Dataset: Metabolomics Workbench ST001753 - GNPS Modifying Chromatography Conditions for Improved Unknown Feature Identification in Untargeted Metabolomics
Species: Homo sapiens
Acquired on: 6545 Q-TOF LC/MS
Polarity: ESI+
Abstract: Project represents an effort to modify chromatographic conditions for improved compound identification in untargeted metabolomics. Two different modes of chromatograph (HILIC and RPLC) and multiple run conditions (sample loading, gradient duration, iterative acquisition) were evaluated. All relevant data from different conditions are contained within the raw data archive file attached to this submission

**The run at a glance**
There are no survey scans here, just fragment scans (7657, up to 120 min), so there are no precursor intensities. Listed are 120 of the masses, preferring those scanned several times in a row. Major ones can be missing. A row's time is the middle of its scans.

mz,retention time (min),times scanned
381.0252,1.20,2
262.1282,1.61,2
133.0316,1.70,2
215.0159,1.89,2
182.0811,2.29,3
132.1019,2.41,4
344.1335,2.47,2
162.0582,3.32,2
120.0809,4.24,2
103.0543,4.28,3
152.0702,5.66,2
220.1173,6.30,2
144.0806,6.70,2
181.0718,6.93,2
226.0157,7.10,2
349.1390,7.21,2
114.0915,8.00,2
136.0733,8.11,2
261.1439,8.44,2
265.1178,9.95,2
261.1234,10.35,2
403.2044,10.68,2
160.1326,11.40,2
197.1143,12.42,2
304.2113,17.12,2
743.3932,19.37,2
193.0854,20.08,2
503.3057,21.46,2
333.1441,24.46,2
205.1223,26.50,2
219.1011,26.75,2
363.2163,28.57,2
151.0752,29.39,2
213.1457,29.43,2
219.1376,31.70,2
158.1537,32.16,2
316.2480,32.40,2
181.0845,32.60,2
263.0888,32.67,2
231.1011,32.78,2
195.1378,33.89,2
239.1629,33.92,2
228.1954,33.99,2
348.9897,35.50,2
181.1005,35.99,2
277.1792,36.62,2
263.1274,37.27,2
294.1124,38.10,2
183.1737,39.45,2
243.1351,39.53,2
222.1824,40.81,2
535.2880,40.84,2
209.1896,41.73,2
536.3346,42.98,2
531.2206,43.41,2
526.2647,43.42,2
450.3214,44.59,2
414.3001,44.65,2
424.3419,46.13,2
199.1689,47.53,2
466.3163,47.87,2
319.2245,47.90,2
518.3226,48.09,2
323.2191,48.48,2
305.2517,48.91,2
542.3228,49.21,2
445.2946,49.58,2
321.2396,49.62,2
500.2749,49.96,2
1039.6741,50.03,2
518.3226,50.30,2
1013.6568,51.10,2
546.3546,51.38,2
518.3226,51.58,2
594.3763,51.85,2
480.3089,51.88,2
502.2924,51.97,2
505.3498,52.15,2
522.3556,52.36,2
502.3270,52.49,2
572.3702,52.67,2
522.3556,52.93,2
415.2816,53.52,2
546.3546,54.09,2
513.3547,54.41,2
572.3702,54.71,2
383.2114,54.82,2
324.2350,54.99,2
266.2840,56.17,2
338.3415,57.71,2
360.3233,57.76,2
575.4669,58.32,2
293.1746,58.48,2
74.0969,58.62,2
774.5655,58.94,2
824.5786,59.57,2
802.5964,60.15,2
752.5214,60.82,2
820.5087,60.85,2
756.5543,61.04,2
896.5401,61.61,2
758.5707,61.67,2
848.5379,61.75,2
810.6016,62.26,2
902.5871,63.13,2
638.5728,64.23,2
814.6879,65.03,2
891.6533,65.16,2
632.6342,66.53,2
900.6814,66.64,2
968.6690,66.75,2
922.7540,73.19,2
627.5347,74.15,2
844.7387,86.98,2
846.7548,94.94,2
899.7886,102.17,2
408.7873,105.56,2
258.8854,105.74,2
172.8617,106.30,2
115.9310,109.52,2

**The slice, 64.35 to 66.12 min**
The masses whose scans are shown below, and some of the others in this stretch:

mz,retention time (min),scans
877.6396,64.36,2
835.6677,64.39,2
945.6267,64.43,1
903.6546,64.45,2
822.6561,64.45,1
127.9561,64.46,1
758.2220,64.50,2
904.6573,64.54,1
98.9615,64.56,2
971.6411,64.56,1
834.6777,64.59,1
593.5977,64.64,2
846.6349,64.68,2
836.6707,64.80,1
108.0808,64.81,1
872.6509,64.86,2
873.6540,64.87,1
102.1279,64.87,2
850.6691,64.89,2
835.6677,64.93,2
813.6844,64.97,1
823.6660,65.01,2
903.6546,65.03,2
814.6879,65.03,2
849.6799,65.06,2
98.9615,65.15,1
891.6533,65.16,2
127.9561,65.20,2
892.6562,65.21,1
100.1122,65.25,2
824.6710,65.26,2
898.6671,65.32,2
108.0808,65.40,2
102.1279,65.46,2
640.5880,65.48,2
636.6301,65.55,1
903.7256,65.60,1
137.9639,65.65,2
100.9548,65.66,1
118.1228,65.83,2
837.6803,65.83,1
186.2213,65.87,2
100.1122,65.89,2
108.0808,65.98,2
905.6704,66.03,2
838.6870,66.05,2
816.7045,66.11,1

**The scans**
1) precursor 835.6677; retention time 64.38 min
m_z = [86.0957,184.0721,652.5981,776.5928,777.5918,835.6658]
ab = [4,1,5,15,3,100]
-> [M+Na]+ of SM 42:2;O2, C47H93N2O6P. (p = 0.98).
Peaks: 835.6658 = C47H93N2NaO6P+ (precursor); 776.5928 = C44H84NNaO6P+ loss of C3H9N; 86.0957 = C5H12N+

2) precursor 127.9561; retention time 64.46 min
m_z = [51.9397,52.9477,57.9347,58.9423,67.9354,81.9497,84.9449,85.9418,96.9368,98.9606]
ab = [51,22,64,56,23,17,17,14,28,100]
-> Likely inorganic or metal-containing ion. (p = 0.80)

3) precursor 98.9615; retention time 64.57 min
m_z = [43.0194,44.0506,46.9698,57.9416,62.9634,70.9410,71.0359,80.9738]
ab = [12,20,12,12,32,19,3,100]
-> Likely inorganic or metal-containing ion. (p = 0.80)

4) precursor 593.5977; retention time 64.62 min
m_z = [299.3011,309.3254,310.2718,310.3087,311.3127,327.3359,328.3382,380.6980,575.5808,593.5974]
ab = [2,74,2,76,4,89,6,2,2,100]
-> Likely formula C38H76N2O2 ([M+H]+, ion C38H77N2O2+). (p = 0.98). Class: Fatty Acyls.
Ranked candidates for C38H76N2O2 [M+H]+: CCCCCCCCCCCCCCCCCC(=O)NCCNC(=O)CCCCCCCCCCCCCCCCC 0.58; not listed 0.42
Peaks: 593.5974 = C38H77N2O2+ (precursor); 327.3359 = C20H43N2O+; 310.3087 = C20H40NO+; 309.3254 = C20H41N2+

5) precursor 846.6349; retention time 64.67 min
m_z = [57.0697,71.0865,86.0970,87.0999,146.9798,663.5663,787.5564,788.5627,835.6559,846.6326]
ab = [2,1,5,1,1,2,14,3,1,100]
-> Likely formula C48H90NO7P ([M+Na]+, ion C48H90NNaO7P+). (p = 0.94). Class: Glycerophospholipids.
Peaks: 846.6326 = C48H90NNaO7P+ (precursor); 787.5564 = C45H81NaO7P+ loss of C3H9N; 86.0970 = C5H12N+; 57.0697 = C4H9+

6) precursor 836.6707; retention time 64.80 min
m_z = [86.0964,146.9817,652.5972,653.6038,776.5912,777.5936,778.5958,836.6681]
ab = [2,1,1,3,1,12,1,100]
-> Best ion formula, uncertain: C47H93N2NaO6P+. The selected precursor is its M+1 isotope peak.

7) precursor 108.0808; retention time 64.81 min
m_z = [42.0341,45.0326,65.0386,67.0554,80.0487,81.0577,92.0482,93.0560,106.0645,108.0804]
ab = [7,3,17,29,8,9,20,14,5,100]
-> Best ion formula, uncertain: C7H10N+. The call may need more than this one scan.

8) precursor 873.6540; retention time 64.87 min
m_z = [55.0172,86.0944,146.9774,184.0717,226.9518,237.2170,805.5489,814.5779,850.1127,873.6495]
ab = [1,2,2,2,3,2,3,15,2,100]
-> The ion is C50H92NNaO7P+. The selected precursor is its M+1 isotope peak.

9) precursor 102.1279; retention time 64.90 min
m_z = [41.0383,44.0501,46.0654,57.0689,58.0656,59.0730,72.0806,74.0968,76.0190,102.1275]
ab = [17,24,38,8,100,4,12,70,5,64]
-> Tentatively Triethylamine, CCN(CC)CC or a related isomer (C6H15N, [M+H]+). (p = 0.50). Class: Organonitrogen compounds.
Ranked candidates for C6H15N [M+H]+: Triethylamine, CCN(CC)CC 0.47; not listed 0.53
Peaks: 102.1275 = C6H16N+ (precursor); 74.0968 = C4H12N+ loss of C2H4; 72.0806 = C4H10N+ loss of C2H6; 58.0656 = C3H8N+ loss of C3H8; 57.0689 = C4H9+ loss of C2H7N; 46.0654 = C2H8N+ loss of C4H8; 44.0501 = C2H6N+ loss of C4H10; 41.0383 = C3H5+

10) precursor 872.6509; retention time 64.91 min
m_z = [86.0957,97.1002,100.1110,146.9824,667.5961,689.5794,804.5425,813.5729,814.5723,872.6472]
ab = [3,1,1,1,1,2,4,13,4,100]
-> Likely formula C50H92NO7P ([M+Na]+, ion C50H92NNaO7P+). (p = 0.86). Class: Glycerophospholipids. A better scan would help confirm this.
Peaks: 872.6472 = C50H92NNaO7P+ (precursor); 814.5723 = C46H82NNaO7P+ loss of C4H10; 813.5729 = C47H83NaO7P+ loss of C3H9N; 146.9824 = C2H5NaO4P+; 100.1110 = C6H14N+; 97.1002 = C7H13+; 86.0957 = C5H12N+

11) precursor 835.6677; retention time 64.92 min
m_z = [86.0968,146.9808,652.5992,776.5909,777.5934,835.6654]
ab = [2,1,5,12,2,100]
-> [M+Na]+ of SM 42:2;O2, C47H93N2O6P. (p = 0.98).
Peaks: 835.6654 = C47H93N2NaO6P+ (precursor); 776.5909 = C44H84NNaO6P+ loss of C3H9N; 86.0968 = C5H12N+

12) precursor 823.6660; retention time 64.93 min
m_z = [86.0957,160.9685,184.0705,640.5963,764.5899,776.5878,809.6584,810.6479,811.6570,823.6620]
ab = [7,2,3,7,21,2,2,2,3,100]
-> Probably SM 41:1;O2, C46H93N2O6P, as [M+Na]+. (p = 0.76).
Peaks: 823.6620 = C46H93N2NaO6P+ (precursor); 764.5899 = C43H84NNaO6P+ loss of C3H9N; 86.0957 = C5H12N+

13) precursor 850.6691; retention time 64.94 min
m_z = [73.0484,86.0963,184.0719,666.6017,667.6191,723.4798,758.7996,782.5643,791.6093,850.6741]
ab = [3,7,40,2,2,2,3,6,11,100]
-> Comes out with scan 10, and together they fit one molecule, C50H92NO7P, as [M+Na]+ there and [M+H]+ here. [M+H]+ of PC O-42:5, C50H92NO7P (rule-based lipid annotation).
Peaks: 850.6741 = C50H93NO7P+ (precursor); 184.0719 = C5H15NO4P+; 86.0963 = C5H12N+

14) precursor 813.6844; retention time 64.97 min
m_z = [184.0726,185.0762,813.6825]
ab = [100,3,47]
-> Elutes with scan 11, and the two masses fit one molecule, C47H93N2O6P, as [M+Na]+ there and [M+H]+ here. The ion is then C47H94N2O6P+.
Peaks: 813.6825 = C47H94N2O6P+ (precursor); 184.0726 = C5H15NO4P+

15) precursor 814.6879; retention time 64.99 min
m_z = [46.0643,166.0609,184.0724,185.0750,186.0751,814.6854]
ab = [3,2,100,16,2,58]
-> Probably SM 42:2;O2, C47H93N2O6P, as [M+H]+. The selected precursor is its M+1 isotope peak. (p = 0.87)

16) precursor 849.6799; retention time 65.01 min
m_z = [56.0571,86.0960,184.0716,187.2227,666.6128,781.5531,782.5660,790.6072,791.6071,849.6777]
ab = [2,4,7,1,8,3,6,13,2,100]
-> [M+Na]+ of SM 43:2;O2, C48H95N2O6P. (p = 0.96).
Peaks: 849.6777 = C48H95N2NaO6P+ (precursor); 790.6072 = C45H86NNaO6P+ loss of C3H9N; 666.6128 = C43H81NNaO2+; 86.0960 = C5H12N+

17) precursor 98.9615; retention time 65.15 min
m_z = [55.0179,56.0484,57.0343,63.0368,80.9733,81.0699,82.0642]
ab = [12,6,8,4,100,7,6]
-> Likely inorganic or metal-containing ion. (p = 0.80)

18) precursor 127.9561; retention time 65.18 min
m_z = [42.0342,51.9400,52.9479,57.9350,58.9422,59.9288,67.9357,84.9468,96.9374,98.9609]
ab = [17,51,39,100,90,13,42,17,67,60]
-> Likely inorganic or metal-containing ion. (p = 0.80)

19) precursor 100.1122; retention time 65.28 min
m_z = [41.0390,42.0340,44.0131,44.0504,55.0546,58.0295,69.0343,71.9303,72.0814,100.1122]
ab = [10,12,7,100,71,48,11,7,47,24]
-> The ion is C6H14N+. A better scan would help confirm this.

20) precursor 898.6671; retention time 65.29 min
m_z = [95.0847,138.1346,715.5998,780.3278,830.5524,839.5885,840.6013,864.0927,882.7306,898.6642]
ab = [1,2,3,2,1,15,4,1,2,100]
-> Likely formula C52H94NO7P ([M+Na]+, ion C52H94NNaO7P+). (p = 0.90). Class: Glycerophospholipids. A better scan would help confirm this.
Peaks: 898.6642 = C52H94NNaO7P+ (precursor); 840.6013 = C49H86NaO7P+•; 839.5885 = C49H85NaO7P+ loss of C3H9N; 95.0847 = C7H11+

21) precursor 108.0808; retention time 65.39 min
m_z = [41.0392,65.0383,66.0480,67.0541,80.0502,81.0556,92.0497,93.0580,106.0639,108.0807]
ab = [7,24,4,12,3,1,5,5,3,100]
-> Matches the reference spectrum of 2,6-Dimethylpyridine. Formula C7H9N, ion [M+H]+, structure Cc1cccc(C)n1. Isomers are not excluded.
Peaks: 108.0807 = C7H10N+ (precursor); 93.0580 = C6H7N+•; 92.0497 = C6H6N+ loss of CH4; 80.0502 = C5H6N+ loss of C2H4; 67.0541 = C5H7+ loss of C2H3N; 65.0383 = C5H5+ loss of C2H5N; 41.0392 = C3H5+ loss of C4H5N

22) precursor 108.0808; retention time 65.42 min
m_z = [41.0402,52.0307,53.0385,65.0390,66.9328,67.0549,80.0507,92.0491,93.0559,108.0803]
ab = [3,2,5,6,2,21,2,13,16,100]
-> The ion is C7H10N+. (p = 1.00). Class: Pyridines and derivatives.
Peaks: 108.0803 = C7H10N+ (precursor); 92.0491 = C6H6N+ loss of CH4; 67.0549 = C5H7+ loss of C2H3N; 65.0390 = C5H5+ loss of C2H5N; 53.0385 = C4H5+ loss of C3H5N

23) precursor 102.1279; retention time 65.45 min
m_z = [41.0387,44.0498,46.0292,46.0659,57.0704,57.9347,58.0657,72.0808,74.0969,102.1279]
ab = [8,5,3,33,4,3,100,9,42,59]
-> Tentatively Triethylamine, CCN(CC)CC or a related isomer (C6H15N, [M+H]+). (p = 0.50). Class: Organonitrogen compounds.
Ranked candidates for C6H15N [M+H]+: Triethylamine, CCN(CC)CC 0.48; not listed 0.52
Peaks: 102.1279 = C6H16N+ (precursor); 74.0969 = C4H12N+ loss of C2H4; 72.0808 = C4H10N+ loss of C2H6; 58.0657 = C3H8N+ loss of C3H8; 57.0704 = C4H9+ loss of C2H7N; 46.0659 = C2H8N+ loss of C4H8; 44.0498 = C2H6N+ loss of C4H10; 41.0387 = C3H5+

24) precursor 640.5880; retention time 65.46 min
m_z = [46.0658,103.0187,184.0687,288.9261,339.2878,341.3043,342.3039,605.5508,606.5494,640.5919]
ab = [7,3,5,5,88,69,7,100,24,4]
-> [M+NH4]+ of DG 18:0_18:1, C39H74O5 (rule-based lipid annotation). Double-bond positions are not determined.
Peaks: 640.5919 = C39H78NO5+ (precursor); 605.5508 = C39H73O4+ loss of H2O + NH3; 341.3043 = C21H41O3+; 339.2878 = C21H39O3+; 46.0658 = C2H8N+

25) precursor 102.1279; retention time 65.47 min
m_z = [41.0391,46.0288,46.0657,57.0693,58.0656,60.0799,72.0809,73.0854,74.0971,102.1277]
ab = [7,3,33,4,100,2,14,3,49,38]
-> The ion is C6H16N+. (p = 1.00). Class: Organonitrogen compounds.
Peaks: 102.1277 = C6H16N+ (precursor); 74.0971 = C4H12N+ loss of C2H4; 72.0809 = C4H10N+ loss of C2H6; 58.0656 = C3H8N+ loss of C3H8; 57.0693 = C4H9+ loss of C2H7N; 46.0657 = C2H8N+ loss of C4H8; 41.0391 = C3H5+

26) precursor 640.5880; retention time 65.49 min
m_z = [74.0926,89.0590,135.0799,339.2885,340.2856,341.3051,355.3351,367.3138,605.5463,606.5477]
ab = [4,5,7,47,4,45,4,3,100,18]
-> The fragments point to diacylglycerol: DG 18:0_18:1, C39H74O5, [M+NH4]+. Chain lengths come from the fragments; sn-positions and double-bond positions are open.
Peaks: 605.5463 = C39H73O4+ loss of H2O + NH3; 341.3051 = C21H41O3+; 339.2885 = C21H39O3+; 135.0799 = C9H11O+

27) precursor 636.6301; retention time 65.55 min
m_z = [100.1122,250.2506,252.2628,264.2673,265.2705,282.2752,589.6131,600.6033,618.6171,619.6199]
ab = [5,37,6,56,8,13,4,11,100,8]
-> Precursor loses H2O to 618.6171. Fragments with one fitting formula: 100.1122 C6H14N+.

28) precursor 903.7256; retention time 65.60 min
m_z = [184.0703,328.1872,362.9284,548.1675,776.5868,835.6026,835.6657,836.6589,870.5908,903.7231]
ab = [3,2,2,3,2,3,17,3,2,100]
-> Precursor loses C5H8 to 835.6657.

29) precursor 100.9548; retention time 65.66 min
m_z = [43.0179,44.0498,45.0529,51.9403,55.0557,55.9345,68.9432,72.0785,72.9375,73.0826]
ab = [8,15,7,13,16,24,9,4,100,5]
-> Precursor loses CH3NO to 55.9345.

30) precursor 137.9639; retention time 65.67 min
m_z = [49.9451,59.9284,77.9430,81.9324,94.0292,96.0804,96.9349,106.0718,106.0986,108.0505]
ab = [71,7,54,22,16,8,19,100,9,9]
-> Precursor loses C2H4O2 to 77.9430.

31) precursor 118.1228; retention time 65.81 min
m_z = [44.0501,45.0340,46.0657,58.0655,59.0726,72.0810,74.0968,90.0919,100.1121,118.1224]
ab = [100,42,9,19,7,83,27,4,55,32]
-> Putatively N,N-Diethylethanolamine (C6H15NO, [M+H]+): CCN(CC)CCO. Belongs to Organic nitrogen compounds / Organonitrogen compounds.
Peaks: 118.1224 = C6H16NO+ (precursor); 100.1121 = C6H14N+ loss of H2O; 74.0968 = C4H12N+ loss of C2H4O; 72.0810 = C4H10N+ loss of C2H6O; 58.0655 = C3H8N+ loss of C3H8O; 46.0657 = C2H8N+ loss of C4H8O; 45.0340 = C2H5O+ loss of C4H11N; 44.0501 = C2H6N+ loss of C4H10O

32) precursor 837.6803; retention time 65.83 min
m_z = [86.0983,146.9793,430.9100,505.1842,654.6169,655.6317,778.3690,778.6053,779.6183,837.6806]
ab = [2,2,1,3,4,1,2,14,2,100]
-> Likely formula C47H95N2O6P ([M+Na]+, ion C47H95N2NaO6P+). (p = 0.88).
Peaks: 837.6806 = C47H95N2NaO6P+ (precursor); 778.6053 = C44H86NNaO6P+ loss of C3H9N

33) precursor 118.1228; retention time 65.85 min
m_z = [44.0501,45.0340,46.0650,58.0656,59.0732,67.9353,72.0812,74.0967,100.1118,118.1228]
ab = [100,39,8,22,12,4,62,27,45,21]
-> [M+H]+, C6H15NO, CCN(CC)CCO, N,N-Diethylethanolamine [level 2].
Peaks: 118.1228 = C6H16NO+ (precursor); 100.1118 = C6H14N+ loss of H2O; 74.0967 = C4H12N+ loss of C2H4O; 72.0812 = C4H10N+ loss of C2H6O; 58.0656 = C3H8N+ loss of C3H8O; 46.0650 = C2H8N+ loss of C4H8O; 45.0340 = C2H5O+ loss of C4H11N; 44.0501 = C2H6N+ loss of C4H10O

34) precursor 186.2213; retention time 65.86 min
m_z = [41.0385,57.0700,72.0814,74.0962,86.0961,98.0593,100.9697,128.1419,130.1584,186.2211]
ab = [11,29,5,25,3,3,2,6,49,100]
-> The ion is C12H28N+. (p = 1.00). Class: Organonitrogen compounds.
Peaks: 186.2211 = C12H28N+ (precursor); 130.1584 = C8H20N+ loss of C4H8; 86.0961 = C5H12N+; 74.0962 = C4H12N+; 72.0814 = C4H10N+; 57.0700 = C4H9+; 41.0385 = C3H5+

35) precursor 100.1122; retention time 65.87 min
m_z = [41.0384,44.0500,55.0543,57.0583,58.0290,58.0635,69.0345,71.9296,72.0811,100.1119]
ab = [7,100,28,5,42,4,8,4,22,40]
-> Likely formula C6H13N ([M+H]+, ion C6H14N+). (p = 0.97).
Ranked candidates for C6H13N [M+H]+: CC1CCCCN1 0.13; Cyclohexylamine, NC1CCCCC1 0.06; 2,5-dimethylpyrrolidine, CC1CCC(C)N1 0.03; not listed 0.78
Peaks: 100.1119 = C6H14N+ (precursor); 72.0811 = C4H10N+ loss of C2H4; 55.0543 = C4H7+ loss of C2H7N; 44.0500 = C2H6N+ loss of C4H8; 41.0384 = C3H5+ loss of C3H9N

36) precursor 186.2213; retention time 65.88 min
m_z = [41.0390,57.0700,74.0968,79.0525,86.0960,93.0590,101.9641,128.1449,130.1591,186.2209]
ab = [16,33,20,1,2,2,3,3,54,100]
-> The ion is C12H28N+. (p = 1.00). Class: Organonitrogen compounds.
Peaks: 186.2209 = C12H28N+ (precursor); 130.1591 = C8H20N+ loss of C4H8; 74.0968 = C4H12N+; 57.0700 = C4H9+; 41.0390 = C3H5+

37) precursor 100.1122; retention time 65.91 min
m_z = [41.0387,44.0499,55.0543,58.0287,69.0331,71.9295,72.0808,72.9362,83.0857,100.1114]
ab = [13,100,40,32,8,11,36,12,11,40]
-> Likely formula C6H13N ([M+H]+, ion C6H14N+). (p = 0.97).
Ranked candidates for C6H13N [M+H]+: CC1CCCCN1 0.13; Cyclohexylamine, NC1CCCCC1 0.06; 2,5-dimethylpyrrolidine, CC1CCC(C)N1 0.03; not listed 0.78
Peaks: 100.1114 = C6H14N+ (precursor); 83.0857 = C6H11+ loss of NH3; 72.0808 = C4H10N+ loss of C2H4; 55.0543 = C4H7+ loss of C2H7N; 44.0499 = C2H6N+ loss of C4H8; 41.0387 = C3H5+ loss of C3H9N

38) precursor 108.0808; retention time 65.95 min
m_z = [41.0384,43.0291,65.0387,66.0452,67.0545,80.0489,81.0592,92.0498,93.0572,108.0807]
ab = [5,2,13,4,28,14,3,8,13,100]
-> C7H9N, seen as [M+H]+. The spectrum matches 2,6-Dimethylpyridine, n1c(C)cccc1C (MSI level 2).
Peaks: 108.0807 = C7H10N+ (precursor); 93.0572 = C6H7N+•; 92.0498 = C6H6N+ loss of CH4; 80.0489 = C5H6N+ loss of C2H4; 67.0545 = C5H7+ loss of C2H3N; 65.0387 = C5H5+ loss of C2H5N; 41.0384 = C3H5+ loss of C4H5N

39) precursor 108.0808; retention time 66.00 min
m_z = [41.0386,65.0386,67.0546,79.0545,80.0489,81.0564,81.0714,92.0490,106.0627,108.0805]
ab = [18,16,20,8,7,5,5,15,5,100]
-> [M+H]+ of 2,6-Dimethylpyridine (C7H9N); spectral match. Cc1cccc(C)n1.
Peaks: 108.0805 = C7H10N+ (precursor); 92.0490 = C6H6N+ loss of CH4; 80.0489 = C5H6N+ loss of C2H4; 79.0545 = C6H7+ loss of CH3N; 67.0546 = C5H7+ loss of C2H3N; 65.0386 = C5H5+ loss of C2H5N; 41.0386 = C3H5+ loss of C4H5N

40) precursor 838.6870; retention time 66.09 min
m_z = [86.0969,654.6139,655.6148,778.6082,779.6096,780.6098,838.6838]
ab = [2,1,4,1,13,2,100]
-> Best ion formula, uncertain: C47H95N2NaO6P+. The selected precursor is its M+1 isotope peak.

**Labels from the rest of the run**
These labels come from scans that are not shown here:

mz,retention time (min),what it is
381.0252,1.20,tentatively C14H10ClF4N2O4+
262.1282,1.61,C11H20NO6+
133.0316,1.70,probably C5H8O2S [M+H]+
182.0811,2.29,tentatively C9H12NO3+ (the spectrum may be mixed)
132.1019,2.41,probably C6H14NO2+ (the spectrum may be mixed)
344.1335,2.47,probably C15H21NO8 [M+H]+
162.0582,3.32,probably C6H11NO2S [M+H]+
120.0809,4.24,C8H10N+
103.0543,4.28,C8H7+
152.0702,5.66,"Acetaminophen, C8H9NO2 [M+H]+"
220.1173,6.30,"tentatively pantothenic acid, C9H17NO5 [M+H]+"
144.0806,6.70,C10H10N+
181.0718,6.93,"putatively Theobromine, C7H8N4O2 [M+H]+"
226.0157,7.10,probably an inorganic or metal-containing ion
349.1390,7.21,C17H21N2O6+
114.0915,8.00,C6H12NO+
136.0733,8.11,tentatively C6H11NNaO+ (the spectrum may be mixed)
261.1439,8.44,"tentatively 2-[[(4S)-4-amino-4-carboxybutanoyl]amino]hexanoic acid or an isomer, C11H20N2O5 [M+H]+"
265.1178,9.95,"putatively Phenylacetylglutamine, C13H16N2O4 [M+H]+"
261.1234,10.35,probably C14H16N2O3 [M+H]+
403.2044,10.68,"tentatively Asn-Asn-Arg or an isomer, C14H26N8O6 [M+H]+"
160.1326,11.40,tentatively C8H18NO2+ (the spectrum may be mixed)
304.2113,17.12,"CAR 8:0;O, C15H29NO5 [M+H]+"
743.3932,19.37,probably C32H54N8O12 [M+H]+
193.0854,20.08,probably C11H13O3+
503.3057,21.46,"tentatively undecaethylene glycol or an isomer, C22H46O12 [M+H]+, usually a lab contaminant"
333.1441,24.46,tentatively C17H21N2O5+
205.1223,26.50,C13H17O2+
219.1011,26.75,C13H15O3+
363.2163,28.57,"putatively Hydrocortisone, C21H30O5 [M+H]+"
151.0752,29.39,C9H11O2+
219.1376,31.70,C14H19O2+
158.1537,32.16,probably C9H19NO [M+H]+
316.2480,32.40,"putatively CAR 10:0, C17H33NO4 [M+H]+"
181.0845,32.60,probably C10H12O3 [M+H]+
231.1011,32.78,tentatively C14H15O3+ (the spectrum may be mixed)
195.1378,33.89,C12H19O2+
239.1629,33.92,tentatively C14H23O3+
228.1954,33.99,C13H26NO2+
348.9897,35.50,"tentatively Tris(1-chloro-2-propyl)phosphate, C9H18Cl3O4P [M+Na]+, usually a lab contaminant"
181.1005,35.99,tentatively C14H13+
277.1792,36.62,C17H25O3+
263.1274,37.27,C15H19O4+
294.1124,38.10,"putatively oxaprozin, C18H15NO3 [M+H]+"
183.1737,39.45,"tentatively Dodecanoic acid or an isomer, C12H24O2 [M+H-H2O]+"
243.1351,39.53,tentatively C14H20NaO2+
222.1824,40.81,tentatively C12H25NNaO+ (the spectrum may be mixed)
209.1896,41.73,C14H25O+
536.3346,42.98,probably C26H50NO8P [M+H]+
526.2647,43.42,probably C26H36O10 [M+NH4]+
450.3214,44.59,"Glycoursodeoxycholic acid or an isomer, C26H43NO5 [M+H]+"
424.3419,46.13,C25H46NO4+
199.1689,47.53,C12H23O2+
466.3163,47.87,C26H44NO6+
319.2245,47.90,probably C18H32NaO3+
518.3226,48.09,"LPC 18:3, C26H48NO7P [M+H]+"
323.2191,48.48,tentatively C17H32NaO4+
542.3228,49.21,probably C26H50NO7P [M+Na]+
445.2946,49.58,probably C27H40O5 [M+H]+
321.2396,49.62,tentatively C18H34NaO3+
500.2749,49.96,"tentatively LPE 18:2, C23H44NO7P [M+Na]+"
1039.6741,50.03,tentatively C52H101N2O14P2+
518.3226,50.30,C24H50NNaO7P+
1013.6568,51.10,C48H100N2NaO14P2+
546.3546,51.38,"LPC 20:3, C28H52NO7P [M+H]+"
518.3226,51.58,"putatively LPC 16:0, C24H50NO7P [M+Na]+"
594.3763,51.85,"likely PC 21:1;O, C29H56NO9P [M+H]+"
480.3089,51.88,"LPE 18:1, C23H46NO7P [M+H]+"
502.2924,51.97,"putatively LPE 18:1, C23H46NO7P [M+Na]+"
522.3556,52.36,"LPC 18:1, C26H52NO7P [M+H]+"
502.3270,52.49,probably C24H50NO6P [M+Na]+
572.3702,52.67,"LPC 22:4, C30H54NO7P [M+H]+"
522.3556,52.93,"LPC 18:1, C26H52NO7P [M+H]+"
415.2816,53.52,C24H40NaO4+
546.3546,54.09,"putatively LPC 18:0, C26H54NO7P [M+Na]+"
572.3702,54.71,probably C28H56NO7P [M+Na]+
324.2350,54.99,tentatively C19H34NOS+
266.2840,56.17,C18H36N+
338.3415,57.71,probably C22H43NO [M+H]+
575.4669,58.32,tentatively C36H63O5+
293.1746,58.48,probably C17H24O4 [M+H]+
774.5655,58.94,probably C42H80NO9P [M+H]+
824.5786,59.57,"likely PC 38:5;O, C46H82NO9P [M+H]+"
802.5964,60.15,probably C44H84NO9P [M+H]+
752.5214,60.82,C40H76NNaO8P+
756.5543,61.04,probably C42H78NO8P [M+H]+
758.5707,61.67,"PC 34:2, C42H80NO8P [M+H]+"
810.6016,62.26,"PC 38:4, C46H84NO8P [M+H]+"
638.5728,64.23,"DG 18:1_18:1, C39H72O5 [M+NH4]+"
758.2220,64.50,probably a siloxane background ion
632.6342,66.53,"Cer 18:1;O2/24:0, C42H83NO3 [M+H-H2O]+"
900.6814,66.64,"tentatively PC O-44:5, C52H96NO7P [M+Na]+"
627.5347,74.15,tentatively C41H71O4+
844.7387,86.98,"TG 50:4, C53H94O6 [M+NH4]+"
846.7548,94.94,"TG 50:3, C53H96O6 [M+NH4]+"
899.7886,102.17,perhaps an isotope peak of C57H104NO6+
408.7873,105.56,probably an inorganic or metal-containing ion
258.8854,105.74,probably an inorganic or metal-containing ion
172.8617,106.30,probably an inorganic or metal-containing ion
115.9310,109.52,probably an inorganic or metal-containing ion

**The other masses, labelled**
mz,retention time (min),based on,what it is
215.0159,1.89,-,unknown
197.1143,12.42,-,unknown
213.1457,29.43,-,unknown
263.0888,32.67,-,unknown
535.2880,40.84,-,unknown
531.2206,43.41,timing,probably [M+Na]+ of the molecule that gives 526.2647 (C26H36O10)
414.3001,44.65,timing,probably [M+H-2H2O]+ of the molecule that gives 450.3214 (Glycoursodeoxycholic acid or an isomer)
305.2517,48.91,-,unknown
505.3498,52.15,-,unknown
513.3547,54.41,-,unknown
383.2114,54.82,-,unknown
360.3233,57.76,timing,probably [M+Na]+ of the molecule that gives 338.3415 (C22H43NO)
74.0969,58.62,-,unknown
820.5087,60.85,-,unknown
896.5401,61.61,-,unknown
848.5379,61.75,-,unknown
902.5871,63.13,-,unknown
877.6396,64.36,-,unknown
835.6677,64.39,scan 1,"SM 42:2;O2, C47H93N2O6P [M+Na]+"
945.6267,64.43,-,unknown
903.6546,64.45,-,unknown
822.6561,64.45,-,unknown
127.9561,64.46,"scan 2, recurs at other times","probably an inorganic or metal-containing ion (perhaps background, or a peak's tail)"
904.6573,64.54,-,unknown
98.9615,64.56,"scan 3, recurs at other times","probably an inorganic or metal-containing ion (perhaps background, or a peak's tail)"
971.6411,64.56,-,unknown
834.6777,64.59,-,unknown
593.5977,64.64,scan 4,probably C38H76N2O2 [M+H]+
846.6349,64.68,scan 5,probably C48H90NO7P [M+Na]+
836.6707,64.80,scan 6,perhaps an isotope peak of C47H93N2NaO6P+
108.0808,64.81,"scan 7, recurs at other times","tentatively C7H10N+ (perhaps background, or a peak's tail)"
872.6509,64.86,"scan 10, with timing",probably [M+Na]+ of the molecule that gives 850.6691 (PC O-42:5)
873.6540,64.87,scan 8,perhaps an isotope peak of C50H92NNaO7P+
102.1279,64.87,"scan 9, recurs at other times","tentatively Triethylamine or an isomer, C6H15N [M+H]+, usually a lab contaminant (perhaps background, or a peak's tail)"
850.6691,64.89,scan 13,"PC O-42:5, C50H92NO7P [M+H]+"
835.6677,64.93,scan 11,"SM 42:2;O2, C47H93N2O6P [M+Na]+"
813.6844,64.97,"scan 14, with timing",probably [M+H]+ of the molecule that gives 835.6677 (SM 42:2;O2)
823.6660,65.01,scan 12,"likely SM 41:1;O2, C46H93N2O6P [M+Na]+"
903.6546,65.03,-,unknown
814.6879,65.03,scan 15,perhaps an isotope peak of C47H94N2O6P+
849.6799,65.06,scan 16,"SM 43:2;O2, C48H95N2O6P [M+Na]+"
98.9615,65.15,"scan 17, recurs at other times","probably an inorganic or metal-containing ion (perhaps background, or a peak's tail)"
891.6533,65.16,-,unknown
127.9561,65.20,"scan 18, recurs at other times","probably an inorganic or metal-containing ion (perhaps background, or a peak's tail)"
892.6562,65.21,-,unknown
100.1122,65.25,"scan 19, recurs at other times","probably C6H14N+ (perhaps background, or a peak's tail)"
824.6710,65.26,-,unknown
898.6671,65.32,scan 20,probably C52H94NO7P [M+Na]+
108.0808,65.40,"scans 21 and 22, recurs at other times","putatively 2,6-Dimethylpyridine, C7H9N [M+H]+, usually a lab contaminant (perhaps background, or a peak's tail)"
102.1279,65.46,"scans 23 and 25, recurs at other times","tentatively Triethylamine or an isomer, C6H15N [M+H]+, usually a lab contaminant (perhaps background, or a peak's tail)"
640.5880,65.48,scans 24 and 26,"DG 18:0_18:1, C39H74O5 [M+NH4]+"
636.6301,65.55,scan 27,unknown
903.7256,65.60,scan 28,unknown
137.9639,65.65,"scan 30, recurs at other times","unknown (perhaps background, or a peak's tail)"
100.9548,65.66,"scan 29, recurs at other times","unknown (perhaps background, or a peak's tail)"
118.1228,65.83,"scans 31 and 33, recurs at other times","putatively N,N-Diethylethanolamine, C6H15NO [M+H]+, usually a lab contaminant (perhaps background, or a peak's tail)"
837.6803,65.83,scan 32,probably C47H95N2O6P [M+Na]+
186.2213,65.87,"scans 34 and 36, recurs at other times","C12H28N+ (perhaps background, or a peak's tail)"
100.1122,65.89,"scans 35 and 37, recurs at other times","probably C6H13N [M+H]+ (perhaps background, or a peak's tail)"
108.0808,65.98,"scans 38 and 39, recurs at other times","putatively 2,6-Dimethylpyridine, C7H9N [M+H]+, usually a lab contaminant (perhaps background, or a peak's tail)"
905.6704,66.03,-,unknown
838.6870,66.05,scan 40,perhaps an isotope peak of C47H95N2NaO6P+
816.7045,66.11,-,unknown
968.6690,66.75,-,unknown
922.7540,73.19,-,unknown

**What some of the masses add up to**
- At 43.42 min, 2 masses probably come from one molecule, C26H36O10: 526.2647 [M+NH4]+ and 531.2206 [M+Na]+.
- At 44.59 min, 2 masses probably come from one molecule, Glycoursodeoxycholic acid or an isomer (C26H43NO5): 450.3214 [M+H]+ and 414.3001 [M+H-2H2O]+.
- At 57.71 min, 2 masses probably come from one molecule, C22H43NO: 338.3415 [M+H]+ and 360.3233 [M+Na]+.
- At 64.89 min, 2 masses probably come from one molecule, PC O-42:5 (C50H92NO7P): 850.6691 [M+H]+ and 872.6509 [M+Na]+.
- At 64.93 min, 2 masses probably come from one molecule, SM 42:2;O2 (C47H93N2O6P): 835.6677 [M+Na]+ and 813.6844 [M+H]+.